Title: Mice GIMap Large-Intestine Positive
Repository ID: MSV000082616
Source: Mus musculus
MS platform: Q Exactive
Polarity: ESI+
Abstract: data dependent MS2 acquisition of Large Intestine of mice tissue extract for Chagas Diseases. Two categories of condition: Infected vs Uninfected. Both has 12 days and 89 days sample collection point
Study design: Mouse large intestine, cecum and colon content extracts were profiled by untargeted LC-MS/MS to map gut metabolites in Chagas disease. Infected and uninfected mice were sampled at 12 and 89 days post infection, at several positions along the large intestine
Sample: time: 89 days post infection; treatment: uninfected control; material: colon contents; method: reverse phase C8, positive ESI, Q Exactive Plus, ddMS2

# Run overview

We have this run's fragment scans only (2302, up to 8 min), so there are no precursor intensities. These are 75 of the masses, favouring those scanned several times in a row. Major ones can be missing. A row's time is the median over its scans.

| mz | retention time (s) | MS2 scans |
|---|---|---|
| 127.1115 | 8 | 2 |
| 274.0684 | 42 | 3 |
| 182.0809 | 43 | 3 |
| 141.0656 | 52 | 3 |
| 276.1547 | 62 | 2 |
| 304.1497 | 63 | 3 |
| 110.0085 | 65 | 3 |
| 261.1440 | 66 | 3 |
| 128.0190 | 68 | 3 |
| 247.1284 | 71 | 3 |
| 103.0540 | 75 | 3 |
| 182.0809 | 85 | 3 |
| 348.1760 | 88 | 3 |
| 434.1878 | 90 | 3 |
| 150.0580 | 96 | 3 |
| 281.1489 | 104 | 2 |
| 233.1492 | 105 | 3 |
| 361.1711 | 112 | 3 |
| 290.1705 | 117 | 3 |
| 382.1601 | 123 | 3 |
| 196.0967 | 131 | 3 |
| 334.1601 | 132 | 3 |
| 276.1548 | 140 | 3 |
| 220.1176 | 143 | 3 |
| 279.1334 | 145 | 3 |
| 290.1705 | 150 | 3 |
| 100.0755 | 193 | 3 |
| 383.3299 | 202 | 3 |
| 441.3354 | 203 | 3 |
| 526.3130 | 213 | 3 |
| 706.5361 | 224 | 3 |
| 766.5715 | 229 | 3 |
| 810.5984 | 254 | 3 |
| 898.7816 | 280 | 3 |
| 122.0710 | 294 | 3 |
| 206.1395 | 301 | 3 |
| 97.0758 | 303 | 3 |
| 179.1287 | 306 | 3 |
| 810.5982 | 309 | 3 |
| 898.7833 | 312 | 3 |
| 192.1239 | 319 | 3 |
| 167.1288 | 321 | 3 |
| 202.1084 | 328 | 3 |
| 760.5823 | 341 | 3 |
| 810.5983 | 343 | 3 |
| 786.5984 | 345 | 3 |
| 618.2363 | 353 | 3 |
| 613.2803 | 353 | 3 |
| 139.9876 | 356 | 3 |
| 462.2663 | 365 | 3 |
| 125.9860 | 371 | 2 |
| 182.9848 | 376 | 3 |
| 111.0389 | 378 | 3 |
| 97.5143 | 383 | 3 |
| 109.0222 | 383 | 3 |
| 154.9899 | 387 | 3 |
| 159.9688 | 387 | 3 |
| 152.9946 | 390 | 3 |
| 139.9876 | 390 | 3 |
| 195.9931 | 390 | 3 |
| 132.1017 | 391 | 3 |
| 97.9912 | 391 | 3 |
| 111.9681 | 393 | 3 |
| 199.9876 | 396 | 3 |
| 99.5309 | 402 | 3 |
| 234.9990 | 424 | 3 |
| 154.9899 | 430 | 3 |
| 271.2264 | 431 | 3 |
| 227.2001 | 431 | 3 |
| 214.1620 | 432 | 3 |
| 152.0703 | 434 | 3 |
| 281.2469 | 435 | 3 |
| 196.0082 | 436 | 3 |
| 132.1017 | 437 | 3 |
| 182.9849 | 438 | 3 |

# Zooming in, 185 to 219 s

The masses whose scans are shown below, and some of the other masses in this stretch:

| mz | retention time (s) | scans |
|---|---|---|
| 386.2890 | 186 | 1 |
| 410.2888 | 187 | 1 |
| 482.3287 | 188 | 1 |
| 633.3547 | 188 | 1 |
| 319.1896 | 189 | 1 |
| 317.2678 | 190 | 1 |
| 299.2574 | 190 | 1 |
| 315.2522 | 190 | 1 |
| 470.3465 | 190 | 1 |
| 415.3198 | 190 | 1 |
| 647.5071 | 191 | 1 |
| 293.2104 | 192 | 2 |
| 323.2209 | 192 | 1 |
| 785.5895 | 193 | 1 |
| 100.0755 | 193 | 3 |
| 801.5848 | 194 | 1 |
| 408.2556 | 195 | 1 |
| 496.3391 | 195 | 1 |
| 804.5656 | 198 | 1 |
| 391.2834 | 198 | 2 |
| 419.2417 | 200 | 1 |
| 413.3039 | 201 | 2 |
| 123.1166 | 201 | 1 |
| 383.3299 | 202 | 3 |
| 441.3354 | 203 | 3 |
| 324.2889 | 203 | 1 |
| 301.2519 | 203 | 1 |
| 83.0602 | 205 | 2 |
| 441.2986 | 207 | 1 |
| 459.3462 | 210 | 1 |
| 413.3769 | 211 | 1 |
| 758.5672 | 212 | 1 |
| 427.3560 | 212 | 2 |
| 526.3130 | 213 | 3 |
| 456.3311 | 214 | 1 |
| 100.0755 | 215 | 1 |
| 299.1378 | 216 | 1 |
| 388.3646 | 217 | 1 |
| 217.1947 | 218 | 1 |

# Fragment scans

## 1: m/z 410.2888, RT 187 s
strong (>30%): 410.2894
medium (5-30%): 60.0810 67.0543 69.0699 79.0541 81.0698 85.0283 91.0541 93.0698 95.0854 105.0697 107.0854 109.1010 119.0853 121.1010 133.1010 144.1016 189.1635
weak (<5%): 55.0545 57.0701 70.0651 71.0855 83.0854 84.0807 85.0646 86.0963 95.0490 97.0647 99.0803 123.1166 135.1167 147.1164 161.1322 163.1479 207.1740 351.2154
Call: [M+H]+ of CAR 16:3;O, C23H39NO5 (rule-based lipid annotation).

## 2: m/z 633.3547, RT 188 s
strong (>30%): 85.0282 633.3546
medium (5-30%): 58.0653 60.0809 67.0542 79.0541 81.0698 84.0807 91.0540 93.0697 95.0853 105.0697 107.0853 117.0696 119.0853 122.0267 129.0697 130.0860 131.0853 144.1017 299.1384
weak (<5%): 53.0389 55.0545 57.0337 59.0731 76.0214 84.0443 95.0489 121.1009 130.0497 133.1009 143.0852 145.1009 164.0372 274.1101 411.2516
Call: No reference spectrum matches. Formula candidates: C34H53N2O7S+ 0.10. Fragments with one fitting formula: 91.0540 C7H7+, 85.0282 C4H5O2+, 79.0541 C6H7+, 67.0542 C5H7+, 60.0809 C3H10N+. Possible markers: 91.0540 (benzyl or tropylium), 85.0282 (the acylcarnitine marker).

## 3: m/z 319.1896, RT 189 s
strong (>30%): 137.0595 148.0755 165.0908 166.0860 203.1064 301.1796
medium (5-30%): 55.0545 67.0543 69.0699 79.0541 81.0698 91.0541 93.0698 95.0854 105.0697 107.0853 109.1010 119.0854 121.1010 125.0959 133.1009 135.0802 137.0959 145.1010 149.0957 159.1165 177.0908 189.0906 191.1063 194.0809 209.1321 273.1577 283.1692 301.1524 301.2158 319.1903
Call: Ion C19H27O4+, likely [M+H]+ of C19H26O4; structure open. (p = 0.81).
Ranked candidates for C19H26O4 [M+H]+:
  0.12 Cc1c(C)c2c(c(C)c1O)C=CC(C)(CCCC(C)C(=O)O)O2 (in silico)
  0.88 something else

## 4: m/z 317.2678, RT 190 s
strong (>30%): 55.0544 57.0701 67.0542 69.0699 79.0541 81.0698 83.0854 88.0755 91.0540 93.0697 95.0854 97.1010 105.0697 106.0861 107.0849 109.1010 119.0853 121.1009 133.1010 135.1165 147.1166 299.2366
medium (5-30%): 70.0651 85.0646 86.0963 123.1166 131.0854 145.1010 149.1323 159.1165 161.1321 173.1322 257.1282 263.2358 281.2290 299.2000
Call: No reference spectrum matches. Formula: undetermined. Losses from the precursor: 3 H2O to 263.2358. Fragments with one fitting formula: 95.0854 C7H11+, 93.0697 C7H9+, 81.0698 C6H9+, 69.0699 C5H9+, 67.0542 C5H7+.

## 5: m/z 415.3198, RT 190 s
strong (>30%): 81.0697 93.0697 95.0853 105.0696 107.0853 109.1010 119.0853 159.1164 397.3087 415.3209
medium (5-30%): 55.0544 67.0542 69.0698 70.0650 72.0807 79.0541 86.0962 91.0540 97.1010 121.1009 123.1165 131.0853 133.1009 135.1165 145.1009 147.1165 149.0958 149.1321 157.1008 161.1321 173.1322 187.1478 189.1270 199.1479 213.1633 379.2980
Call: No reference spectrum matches. Formula: undetermined. Losses from the precursor: H2O to 397.3087, 2 H2O to 379.2980. Fragments with one fitting formula: 119.0853 C9H11+, 107.0853 C8H11+, 105.0696 C8H9+, 95.0853 C7H11+, 81.0697 C6H9+.

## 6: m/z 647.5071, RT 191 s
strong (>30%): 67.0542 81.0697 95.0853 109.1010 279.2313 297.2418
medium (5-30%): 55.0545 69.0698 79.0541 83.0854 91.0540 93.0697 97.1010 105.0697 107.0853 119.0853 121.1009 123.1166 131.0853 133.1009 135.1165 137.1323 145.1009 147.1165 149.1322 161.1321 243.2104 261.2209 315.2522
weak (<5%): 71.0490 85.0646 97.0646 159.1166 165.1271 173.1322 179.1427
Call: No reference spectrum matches. Formula candidates: C36H71O9+ 0.76. Top candidate: [M+H]+ of C36H70O9. Fragments with one fitting formula: 109.1010 C8H13+, 95.0853 C7H11+, 93.0697 C7H9+, 81.0697 C6H9+, 67.0542 C5H7+.

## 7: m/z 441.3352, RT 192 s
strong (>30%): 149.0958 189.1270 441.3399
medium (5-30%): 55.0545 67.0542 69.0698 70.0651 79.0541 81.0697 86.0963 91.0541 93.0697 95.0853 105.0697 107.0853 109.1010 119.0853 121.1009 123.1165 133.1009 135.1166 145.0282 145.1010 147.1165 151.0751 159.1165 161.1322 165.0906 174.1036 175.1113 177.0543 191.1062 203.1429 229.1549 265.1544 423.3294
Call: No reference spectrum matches. Formula: undetermined. Fragments with one fitting formula: 149.0958 C10H13O+, 121.1009 C9H13+, 95.0853 C7H11+, 93.0697 C7H9+, 81.0697 C6H9+.

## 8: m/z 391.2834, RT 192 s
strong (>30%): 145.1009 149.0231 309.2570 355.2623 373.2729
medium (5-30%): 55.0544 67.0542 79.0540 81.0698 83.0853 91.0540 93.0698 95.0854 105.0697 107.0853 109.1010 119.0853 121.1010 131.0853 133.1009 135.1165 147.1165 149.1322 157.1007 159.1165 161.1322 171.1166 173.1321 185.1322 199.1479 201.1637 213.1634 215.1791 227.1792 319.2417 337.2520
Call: Ion C24H39O4+, likely [M+H]+ of C24H38O4; structure open. (p = 0.93) Class: Steroids and steroid derivatives.

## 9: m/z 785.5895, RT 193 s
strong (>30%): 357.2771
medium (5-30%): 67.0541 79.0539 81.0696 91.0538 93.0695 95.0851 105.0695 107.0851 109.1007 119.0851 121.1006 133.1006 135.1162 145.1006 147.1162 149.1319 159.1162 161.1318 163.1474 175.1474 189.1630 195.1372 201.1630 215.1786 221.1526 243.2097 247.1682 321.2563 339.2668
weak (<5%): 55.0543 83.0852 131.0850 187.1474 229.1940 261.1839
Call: Ion formula C48H81O8+; adduct and structure open. (p = 1.00)

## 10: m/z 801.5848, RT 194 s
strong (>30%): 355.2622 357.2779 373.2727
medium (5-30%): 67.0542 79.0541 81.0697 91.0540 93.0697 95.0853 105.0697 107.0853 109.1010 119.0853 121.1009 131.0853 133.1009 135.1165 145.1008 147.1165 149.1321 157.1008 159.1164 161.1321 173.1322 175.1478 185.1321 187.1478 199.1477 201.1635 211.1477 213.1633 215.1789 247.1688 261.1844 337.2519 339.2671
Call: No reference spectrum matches. Formula: undetermined. Fragments with one fitting formula: 119.0853 C9H11+, 107.0853 C8H11+, 105.0697 C8H9+, 95.0853 C7H11+, 81.0697 C6H9+.

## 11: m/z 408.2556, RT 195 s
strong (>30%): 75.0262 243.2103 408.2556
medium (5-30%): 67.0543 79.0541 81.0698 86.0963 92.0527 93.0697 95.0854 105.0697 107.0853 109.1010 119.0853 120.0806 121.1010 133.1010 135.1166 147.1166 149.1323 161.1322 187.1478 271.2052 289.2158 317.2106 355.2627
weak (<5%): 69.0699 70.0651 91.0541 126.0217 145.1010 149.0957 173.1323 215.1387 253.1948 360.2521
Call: Ion formula probably C23H38NO3S+. (p = 0.57).
Ranked candidates for C23H37NO3S [M+H]+:
  0.11 CSCCNC(=O)C1CC23CCC4C(C)(C(=O)O)CCCC4(C)C2CCC1C3 (in silico)
  0.89 something else

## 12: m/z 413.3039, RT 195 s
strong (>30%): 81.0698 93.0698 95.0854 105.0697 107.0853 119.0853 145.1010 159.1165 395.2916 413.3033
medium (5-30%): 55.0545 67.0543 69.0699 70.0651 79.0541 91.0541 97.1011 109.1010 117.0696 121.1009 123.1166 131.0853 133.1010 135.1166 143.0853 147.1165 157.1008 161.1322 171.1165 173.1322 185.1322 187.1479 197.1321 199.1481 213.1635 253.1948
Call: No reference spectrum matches. Formula: undetermined. Fragments with one fitting formula: 145.1010 C11H13+, 107.0853 C8H11+, 105.0697 C8H9+, 95.0854 C7H11+, 81.0698 C6H9+.

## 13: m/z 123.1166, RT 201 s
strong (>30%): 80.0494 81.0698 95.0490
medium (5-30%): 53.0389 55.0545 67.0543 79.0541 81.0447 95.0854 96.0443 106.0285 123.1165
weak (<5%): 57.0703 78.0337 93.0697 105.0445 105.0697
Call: Ion formula C9H15+; adduct and structure open.

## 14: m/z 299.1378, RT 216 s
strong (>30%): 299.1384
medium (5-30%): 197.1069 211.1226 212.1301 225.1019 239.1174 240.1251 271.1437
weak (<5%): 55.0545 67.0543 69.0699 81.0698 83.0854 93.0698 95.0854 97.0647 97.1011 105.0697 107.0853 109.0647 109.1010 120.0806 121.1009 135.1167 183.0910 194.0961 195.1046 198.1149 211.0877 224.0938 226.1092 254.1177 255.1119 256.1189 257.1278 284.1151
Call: Ion C17H19N2O3+, likely [M+H]+ of C17H18N2O3; structure open. (p = 0.78)

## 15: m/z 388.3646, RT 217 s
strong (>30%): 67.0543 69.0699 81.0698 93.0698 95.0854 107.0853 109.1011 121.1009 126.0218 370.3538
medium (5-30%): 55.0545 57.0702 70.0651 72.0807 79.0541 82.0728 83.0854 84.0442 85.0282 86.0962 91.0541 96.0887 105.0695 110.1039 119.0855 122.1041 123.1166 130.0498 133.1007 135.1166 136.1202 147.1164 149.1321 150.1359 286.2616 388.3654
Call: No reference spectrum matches. Formula: undetermined. Losses from the precursor: H2O to 370.3538. Fragments with one fitting formula: 121.1009 C9H13+, 109.1011 C8H13+, 95.0854 C7H11+, 81.0698 C6H9+, 67.0543 C5H7+.

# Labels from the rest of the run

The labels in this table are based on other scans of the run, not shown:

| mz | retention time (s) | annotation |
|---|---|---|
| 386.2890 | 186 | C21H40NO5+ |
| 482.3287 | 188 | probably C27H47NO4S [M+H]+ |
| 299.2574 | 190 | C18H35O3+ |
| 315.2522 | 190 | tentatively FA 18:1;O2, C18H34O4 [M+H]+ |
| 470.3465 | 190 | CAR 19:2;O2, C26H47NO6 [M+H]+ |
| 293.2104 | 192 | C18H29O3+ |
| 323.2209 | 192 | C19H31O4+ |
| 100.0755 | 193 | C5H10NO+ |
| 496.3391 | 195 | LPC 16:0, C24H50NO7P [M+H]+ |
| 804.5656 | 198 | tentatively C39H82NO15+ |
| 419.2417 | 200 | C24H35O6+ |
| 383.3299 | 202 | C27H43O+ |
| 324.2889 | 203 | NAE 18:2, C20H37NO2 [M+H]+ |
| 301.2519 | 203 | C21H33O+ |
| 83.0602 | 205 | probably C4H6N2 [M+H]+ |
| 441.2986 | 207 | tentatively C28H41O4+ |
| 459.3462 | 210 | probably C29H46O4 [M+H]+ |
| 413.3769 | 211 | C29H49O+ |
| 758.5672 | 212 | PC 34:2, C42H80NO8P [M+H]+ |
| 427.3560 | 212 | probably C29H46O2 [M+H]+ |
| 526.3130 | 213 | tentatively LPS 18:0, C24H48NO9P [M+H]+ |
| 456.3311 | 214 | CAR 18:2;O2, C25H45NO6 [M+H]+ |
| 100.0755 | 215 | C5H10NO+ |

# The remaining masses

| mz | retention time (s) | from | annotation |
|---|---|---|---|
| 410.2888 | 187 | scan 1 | CAR 16:3;O, C23H39NO5 [M+H]+ |
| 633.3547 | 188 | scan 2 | unknown |
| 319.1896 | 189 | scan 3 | probably C19H26O4 [M+H]+ |
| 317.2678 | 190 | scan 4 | unknown |
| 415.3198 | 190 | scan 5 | unknown |
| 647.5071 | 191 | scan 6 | unknown |
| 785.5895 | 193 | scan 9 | C48H81O8+ |
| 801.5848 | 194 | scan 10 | unknown |
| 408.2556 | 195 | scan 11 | tentatively C23H38NO3S+ |
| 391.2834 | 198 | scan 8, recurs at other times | probably C24H38O4 [M+H]+ (perhaps background, or a peak's tail) |
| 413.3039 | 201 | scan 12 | unknown |
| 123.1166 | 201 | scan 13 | probably C9H15+ |
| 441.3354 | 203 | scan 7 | unknown |
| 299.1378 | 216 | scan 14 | probably C17H18N2O3 [M+H]+ |
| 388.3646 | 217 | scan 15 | unknown |
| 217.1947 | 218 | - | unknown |